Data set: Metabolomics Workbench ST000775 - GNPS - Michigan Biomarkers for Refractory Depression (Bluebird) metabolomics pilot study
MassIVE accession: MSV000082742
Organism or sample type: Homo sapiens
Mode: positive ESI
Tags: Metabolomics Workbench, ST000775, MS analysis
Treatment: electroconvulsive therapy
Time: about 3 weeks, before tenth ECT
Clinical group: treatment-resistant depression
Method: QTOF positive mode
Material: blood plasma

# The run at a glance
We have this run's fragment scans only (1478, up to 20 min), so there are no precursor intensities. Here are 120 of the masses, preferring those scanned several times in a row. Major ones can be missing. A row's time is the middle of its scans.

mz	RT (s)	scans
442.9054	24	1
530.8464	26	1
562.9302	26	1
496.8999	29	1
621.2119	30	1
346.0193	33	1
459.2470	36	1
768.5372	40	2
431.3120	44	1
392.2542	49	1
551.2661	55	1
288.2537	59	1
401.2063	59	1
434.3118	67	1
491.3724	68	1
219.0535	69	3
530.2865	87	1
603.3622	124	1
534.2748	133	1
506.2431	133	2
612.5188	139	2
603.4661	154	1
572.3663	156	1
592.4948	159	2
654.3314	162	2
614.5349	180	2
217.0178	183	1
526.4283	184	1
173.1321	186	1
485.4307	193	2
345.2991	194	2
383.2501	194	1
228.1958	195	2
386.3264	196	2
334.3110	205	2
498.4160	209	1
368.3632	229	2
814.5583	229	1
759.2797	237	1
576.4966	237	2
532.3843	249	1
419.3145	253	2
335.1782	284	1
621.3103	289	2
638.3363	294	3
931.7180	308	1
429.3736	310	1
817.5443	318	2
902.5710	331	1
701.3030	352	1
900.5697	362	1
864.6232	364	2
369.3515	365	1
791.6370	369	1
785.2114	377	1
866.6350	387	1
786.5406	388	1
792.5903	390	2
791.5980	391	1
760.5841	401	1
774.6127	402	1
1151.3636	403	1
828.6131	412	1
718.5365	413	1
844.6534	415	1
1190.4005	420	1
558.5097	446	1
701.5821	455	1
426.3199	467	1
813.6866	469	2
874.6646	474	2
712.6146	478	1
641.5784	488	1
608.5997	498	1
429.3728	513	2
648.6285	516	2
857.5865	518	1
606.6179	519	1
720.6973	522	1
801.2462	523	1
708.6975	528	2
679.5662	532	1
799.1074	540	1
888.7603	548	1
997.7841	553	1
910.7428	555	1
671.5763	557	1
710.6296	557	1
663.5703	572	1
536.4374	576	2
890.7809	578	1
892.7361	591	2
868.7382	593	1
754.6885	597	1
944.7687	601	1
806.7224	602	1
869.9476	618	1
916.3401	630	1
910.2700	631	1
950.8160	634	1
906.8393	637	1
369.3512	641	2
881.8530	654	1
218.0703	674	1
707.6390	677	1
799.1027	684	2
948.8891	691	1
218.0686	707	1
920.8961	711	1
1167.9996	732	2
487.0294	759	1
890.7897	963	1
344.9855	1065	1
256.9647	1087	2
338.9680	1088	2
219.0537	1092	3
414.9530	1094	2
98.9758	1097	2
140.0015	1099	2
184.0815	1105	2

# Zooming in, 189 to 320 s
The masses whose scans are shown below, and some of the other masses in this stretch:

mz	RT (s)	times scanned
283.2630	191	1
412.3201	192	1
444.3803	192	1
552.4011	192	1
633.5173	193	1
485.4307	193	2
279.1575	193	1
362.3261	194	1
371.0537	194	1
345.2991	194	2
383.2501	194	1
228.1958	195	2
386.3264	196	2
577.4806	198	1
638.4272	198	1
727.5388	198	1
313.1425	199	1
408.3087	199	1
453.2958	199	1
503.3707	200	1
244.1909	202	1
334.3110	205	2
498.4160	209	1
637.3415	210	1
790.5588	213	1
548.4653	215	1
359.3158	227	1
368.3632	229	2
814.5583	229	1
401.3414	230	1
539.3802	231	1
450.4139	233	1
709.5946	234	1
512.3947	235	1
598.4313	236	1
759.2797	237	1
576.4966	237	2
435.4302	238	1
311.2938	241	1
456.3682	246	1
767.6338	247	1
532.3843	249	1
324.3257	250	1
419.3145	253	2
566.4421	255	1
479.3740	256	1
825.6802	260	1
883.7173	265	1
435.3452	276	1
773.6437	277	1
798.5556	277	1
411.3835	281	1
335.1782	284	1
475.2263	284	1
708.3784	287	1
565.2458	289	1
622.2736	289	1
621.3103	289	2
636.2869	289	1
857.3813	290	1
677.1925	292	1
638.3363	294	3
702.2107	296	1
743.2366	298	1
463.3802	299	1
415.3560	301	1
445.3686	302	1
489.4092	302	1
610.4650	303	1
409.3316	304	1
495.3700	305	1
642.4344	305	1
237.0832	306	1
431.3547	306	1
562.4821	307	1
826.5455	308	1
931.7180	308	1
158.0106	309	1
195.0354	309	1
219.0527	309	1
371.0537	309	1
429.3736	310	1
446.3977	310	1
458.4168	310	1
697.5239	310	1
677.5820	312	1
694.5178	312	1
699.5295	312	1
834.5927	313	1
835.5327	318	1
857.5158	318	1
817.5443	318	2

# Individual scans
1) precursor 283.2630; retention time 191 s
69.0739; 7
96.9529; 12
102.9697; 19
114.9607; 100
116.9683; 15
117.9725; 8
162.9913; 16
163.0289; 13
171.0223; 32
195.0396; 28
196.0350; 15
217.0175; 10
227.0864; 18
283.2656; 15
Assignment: Best ion formula, uncertain: C18H35O2+. This scan alone may not settle the call. Some main peaks are unassigned, so the spectrum may be mixed.

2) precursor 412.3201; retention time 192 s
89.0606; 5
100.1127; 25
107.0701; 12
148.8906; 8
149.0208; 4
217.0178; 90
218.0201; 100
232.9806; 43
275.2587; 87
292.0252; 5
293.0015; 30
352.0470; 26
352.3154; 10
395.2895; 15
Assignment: Small ions: 107.0701 C4H11O3+, 100.1127 C6H14N+, 89.0606 C4H9O2+. No confident formula. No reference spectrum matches.

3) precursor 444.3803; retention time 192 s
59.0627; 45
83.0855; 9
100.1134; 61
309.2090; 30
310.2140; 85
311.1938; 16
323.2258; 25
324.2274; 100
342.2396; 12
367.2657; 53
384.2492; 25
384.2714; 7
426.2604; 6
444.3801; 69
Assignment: Small ions: 100.1134 C6H14N+, 83.0855 C6H11+. No confident formula. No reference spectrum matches.

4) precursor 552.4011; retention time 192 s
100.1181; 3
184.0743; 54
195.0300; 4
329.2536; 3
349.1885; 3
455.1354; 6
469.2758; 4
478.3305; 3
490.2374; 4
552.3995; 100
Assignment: Fragment formulas: 478.3305 C24H49NO6P+, 184.0743 C5H15NO4P+. Ion C28H59NO7P+, likely [M+H]+ of C28H58NO7P; structure open. Likely class: Glycerophospholipids.

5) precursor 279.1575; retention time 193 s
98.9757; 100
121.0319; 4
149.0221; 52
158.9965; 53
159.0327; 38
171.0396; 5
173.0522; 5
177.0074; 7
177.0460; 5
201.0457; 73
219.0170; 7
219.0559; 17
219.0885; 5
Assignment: Likely calcium adduct ion: CaC10H27N2O4+.

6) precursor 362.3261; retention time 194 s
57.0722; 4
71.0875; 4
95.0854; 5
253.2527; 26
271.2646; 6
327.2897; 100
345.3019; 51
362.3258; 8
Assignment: Losses from the precursor: NH3 to 345.3019, H2O + NH3 to 327.2897. Probably MG 17:0, C20H40O4, as [M+NH4]+.

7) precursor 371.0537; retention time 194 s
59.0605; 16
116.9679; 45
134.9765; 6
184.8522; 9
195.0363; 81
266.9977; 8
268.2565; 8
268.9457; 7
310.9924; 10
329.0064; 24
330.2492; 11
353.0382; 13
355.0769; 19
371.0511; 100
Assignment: Likely metal adduct ion. This scan alone may not settle the call.

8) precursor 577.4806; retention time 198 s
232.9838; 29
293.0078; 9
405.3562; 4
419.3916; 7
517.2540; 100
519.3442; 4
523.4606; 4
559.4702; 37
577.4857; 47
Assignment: Losses from the precursor: H2O to 559.4702. Best ion formula, uncertain: C36H65O5+. This scan alone may not settle the call. Some main peaks are unassigned, so the spectrum may be mixed.

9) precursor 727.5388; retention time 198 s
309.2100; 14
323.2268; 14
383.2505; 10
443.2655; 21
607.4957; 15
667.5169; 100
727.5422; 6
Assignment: Losses from the precursor: C2H4O2 to 667.5169. Candidate ion formulas, none certain: C40H76N2O7P+, score 0.23. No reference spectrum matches.

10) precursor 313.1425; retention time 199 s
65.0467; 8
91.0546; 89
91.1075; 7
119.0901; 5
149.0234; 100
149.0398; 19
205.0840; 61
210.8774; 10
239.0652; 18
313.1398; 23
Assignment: Likely Benzyl butyl phthalate, CCCCOC(=O)c1ccccc1C(=O)OCc1ccccc1 or a close isomer (C19H20O4, [M+H]+). Likely class: Benzene and substituted derivatives.
Structure candidates for C19H20O4 [M+H]+, most likely first:
Benzyl butyl phthalate, CCCCOC(=O)c1ccccc1C(=O)OCc1ccccc1 0.44
none of these 0.56

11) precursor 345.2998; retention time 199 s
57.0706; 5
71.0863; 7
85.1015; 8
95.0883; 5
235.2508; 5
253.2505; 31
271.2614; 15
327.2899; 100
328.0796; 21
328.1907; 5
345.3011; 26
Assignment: Elutes with scan 6, and the two masses fit one molecule, C20H40O4, as [M+NH4]+ there and [M+H]+ here. So this ion is probably C20H41O4+.

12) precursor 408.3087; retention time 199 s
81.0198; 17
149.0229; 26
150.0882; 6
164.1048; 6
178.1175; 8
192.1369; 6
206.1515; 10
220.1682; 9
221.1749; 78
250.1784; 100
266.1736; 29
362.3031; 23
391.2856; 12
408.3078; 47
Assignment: Losses from the precursor: NH3 to 391.2856, CH2O2 to 362.3031. Candidate ion formulas, none certain: C22H43NNaO4+, score 0.09. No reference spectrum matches.

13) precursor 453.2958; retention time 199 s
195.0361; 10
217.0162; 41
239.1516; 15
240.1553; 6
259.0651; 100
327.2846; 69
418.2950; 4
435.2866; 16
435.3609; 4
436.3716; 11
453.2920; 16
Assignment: Losses from the precursor: H2O to 435.2866. Best ion formula, uncertain: C22H46O7P+. This scan alone may not settle the call.

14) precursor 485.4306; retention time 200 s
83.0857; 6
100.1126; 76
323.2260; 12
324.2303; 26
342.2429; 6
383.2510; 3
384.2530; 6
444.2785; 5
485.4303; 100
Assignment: Small ions: 100.1126 C6H14N+, 83.0857 C6H11+. Candidate ion formulas, none certain: C28H57N2O4+, score 0.26. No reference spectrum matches.

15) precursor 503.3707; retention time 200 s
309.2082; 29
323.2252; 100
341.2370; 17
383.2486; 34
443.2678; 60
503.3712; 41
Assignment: Best ion formula, uncertain: C29H52NaO5+. This ion alone may not settle the call. Some main peaks are unassigned, so the spectrum may be mixed.

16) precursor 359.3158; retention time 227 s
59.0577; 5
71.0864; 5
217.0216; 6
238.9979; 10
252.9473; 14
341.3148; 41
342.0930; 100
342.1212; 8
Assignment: Best ion formula, uncertain: C21H43O4+. This scan alone may not settle the call.

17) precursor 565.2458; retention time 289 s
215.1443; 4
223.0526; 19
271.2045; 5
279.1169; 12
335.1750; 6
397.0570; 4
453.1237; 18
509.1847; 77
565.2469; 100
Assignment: Losses from the precursor: C4H8 to 509.1847. Best ion formula, uncertain: C29H43O7P2+.

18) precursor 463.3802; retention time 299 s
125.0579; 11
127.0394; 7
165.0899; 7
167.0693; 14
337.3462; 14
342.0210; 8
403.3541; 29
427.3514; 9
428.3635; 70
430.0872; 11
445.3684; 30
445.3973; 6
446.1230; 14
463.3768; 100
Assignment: Ion C29H51O4+, likely [M+H]+ of C29H50O4; structure open. This scan alone may not settle the call.
Structure candidates for C29H50O4 [M+H]+, most likely first:
CC1=C(C)C(=O)C2(CCC(C)(O)CCCC(C)CCCC(C)CCCC(C)C)OC2(C)C1=O 0.10
Alpha-Tocospiro A, CC(=O)C1(O)C(C)=C(C)C(=O)C12CCC(C)(CCCC(C)CCCC(C)CCCC(C)C)O2 0.09
CC1=C(CCC(C)(O)CCCC(C)CCCC(C)CCCC(C)C)C(=O)C2(C)OC2(C)C1=O 0.09
CC(=O)C12OC(C)(CCCC(C)CCCC(C)CCCC(C)C)CCC1(O)C(=O)C(C)=C2C 0.04
CC1=C2CCC(C)(CCCC(C)CCCC(C)CCCC(C)C)OC23OC3(C)C(C)(O)C1=O 0.03
none of these 0.65

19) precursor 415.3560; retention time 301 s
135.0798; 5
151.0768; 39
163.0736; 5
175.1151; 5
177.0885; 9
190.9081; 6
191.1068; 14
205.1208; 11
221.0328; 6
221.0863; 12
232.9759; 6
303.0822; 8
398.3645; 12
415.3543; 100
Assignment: Small ions: 151.0768 C9H11O2+. No confident formula. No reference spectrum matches.

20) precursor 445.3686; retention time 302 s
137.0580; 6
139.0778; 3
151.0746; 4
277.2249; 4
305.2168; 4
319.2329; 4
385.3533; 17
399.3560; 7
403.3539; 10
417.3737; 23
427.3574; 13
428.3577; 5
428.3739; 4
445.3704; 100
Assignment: Losses from the precursor: H2O to 427.3574, CO to 417.3737. Best ion formula, uncertain: C29H49O3+. This scan alone may not settle the call.

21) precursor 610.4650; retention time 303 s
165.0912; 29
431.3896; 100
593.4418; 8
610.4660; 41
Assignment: [M+NH4]+ of C35H60O7; a weak lead is Cc1c(C)c2c(c(C)c1OC1OC(CO)C(O)C(O)C1O)CCC(C)(CCCC(C)CCCC(C)CCCC(C)C)O2 or something close to it. Likely class: Prenol lipids.

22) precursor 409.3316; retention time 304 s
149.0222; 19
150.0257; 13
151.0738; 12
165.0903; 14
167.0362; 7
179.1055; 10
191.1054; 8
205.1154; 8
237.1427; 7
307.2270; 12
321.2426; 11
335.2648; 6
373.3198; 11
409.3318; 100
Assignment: No confident formula. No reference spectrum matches.

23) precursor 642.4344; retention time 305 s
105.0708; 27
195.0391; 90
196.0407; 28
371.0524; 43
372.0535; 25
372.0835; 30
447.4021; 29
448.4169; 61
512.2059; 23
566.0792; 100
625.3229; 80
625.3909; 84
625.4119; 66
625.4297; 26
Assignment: Losses from the precursor: NH3 to 625.4119. Small ions: 105.0708 C8H9+. No confident formula. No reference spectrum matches.

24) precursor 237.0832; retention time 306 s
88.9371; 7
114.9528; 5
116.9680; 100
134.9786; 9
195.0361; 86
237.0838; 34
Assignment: Likely inorganic or metal-containing ion.

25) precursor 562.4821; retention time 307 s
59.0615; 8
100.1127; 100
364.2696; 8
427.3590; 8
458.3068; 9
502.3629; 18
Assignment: Small ions: 100.1127 C6H14N+, 59.0615 C2H7N2+. No confident formula. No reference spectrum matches.

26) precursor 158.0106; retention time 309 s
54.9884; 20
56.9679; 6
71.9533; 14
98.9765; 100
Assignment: Likely inorganic or metal-containing ion.

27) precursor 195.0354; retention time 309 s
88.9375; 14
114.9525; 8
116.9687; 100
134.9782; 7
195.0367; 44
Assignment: Likely inorganic or metal-containing ion.

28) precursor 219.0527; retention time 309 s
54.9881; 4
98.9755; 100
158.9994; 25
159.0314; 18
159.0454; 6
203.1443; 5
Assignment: Likely metal adduct ion.

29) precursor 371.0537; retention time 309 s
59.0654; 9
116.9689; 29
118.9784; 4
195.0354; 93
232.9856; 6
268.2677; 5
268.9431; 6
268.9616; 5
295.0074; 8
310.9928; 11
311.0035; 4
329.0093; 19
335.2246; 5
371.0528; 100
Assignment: Likely metal adduct ion.

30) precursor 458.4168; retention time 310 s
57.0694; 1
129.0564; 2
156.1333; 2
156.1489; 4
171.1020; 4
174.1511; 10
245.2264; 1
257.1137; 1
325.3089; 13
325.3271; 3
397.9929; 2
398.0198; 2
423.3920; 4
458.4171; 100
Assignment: Small ions: 156.1489 C8H18N3+, 57.0694 C4H9+. No confident formula. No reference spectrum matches.

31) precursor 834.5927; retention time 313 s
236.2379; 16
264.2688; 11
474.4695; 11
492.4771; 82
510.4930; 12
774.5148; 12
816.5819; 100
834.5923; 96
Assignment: Losses from the precursor: H2O to 816.5819, C12H20O10 to 510.4930. Assigned ions: 816.5819 C44H82NO12+, 492.4771 C32H62NO2+, 474.4695 C32H60NO+, 264.2688 C18H34N+, 236.2379 C16H30N+. A weak lead: Hex2Cer 32:1;O2, C44H83NO13, [M+H]+.

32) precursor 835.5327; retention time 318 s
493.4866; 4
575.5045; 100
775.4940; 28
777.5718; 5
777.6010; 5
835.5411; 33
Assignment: Ion C43H80O13P+, likely [M+H]+ of C43H79O13P; structure open. Likely class: Glycerophospholipids.

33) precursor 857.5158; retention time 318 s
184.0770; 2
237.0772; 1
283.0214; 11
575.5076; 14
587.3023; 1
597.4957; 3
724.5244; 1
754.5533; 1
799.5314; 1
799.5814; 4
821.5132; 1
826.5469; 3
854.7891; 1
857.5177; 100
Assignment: Comes out with scan 32, and together they fit one molecule, C43H79O13P, as [M+H]+ there and [M+Na]+ here. [M+Na]+ of PI 34:2, C43H79O13P. This ion alone may not settle the call.

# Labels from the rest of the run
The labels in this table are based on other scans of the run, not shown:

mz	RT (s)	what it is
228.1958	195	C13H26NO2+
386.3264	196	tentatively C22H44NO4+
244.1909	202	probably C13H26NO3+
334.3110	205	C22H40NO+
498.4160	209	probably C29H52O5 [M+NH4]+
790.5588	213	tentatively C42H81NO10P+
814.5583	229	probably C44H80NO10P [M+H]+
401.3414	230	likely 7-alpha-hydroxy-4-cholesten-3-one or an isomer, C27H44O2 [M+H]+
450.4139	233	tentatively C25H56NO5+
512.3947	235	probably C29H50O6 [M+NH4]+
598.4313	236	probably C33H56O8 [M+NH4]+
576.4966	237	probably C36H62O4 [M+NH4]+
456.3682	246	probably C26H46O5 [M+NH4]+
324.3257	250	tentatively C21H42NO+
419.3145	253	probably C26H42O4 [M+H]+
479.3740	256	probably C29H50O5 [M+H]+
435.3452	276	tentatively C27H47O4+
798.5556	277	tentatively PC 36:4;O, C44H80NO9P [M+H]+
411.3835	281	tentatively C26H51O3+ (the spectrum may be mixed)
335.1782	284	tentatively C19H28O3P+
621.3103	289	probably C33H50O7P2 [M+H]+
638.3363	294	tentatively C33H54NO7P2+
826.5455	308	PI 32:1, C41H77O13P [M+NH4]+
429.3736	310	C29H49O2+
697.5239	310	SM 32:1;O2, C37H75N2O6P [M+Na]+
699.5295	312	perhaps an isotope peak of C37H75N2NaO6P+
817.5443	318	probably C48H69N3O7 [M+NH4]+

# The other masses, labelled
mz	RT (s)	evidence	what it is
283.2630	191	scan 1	tentatively C18H35O2+ (the spectrum may be mixed)
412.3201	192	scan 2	unassigned
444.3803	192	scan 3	unassigned
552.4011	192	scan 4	probably C28H58NO7P [M+H]+
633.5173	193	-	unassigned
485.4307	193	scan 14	unassigned
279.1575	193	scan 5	probably a calcium adduct ion
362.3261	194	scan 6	likely MG 17:0, C20H40O4 [M+NH4]+
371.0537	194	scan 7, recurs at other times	probably a metal adduct ion (perhaps background, or a peak's tail)
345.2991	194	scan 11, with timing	probably [M+H]+ of the molecule that gives 362.3261 (likely MG 17:0)
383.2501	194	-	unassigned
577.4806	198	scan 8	tentatively C36H65O5+ (the spectrum may be mixed)
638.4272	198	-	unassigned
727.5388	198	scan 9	unassigned
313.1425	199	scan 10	likely Benzyl butyl phthalate or an isomer, C19H20O4 [M+H]+, usually a lab contaminant
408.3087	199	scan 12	unassigned
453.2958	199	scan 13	tentatively C22H46O7P+
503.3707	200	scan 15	tentatively C29H52NaO5+ (the spectrum may be mixed)
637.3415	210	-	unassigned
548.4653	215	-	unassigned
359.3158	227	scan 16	tentatively C21H43O4+
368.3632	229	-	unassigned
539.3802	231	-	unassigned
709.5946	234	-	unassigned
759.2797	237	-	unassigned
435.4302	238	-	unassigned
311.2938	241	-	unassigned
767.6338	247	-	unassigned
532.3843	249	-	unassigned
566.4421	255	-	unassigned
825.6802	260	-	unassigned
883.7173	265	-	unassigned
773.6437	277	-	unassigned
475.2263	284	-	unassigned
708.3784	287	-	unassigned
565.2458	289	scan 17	tentatively C29H43O7P2+
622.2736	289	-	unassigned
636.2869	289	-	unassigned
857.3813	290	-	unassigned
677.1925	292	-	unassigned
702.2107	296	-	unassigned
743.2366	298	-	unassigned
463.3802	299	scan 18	probably C29H50O4 [M+H]+
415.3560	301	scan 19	unassigned
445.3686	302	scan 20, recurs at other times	tentatively C29H49O3+ (perhaps background, or a peak's tail)
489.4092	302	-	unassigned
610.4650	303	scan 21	tentatively Cc1c(C)c2c(c(C)c1OC1OC(CO)C(O)C(O)C1O)CCC(C)(CCCC(C)CCCC(C)CCCC(C)C)O2 or an isomer, C35H60O7 [M+NH4]+
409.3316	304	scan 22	unassigned
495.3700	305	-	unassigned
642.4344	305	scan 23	unassigned
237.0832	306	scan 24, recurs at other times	probably an inorganic or metal-containing ion (perhaps background, or a peak's tail)
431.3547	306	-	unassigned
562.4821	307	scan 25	unassigned
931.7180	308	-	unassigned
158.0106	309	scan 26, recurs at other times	probably an inorganic or metal-containing ion (perhaps background, or a peak's tail)
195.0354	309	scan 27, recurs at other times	probably an inorganic or metal-containing ion (perhaps background, or a peak's tail)
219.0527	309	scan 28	probably a metal adduct ion
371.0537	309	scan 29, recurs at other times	probably a metal adduct ion (perhaps background, or a peak's tail)
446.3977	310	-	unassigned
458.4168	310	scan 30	unassigned
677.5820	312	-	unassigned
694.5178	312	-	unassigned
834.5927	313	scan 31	tentatively Hex2Cer 32:1;O2, C44H83NO13 [M+H]+
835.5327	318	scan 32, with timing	probably [M+H]+ of the molecule that gives 857.5158 (likely PI 34:2)
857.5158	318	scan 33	likely PI 34:2, C43H79O13P [M+Na]+

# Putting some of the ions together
- At 194 s, 2 masses probably come from one molecule, likely MG 17:0 (C20H40O4): 362.3261 [M+NH4]+ and 345.2991 [M+H]+.
- At 318 s, 2 masses probably come from one molecule, likely PI 34:2 (C43H79O13P): 857.5158 [M+Na]+ and 835.5327 [M+H]+.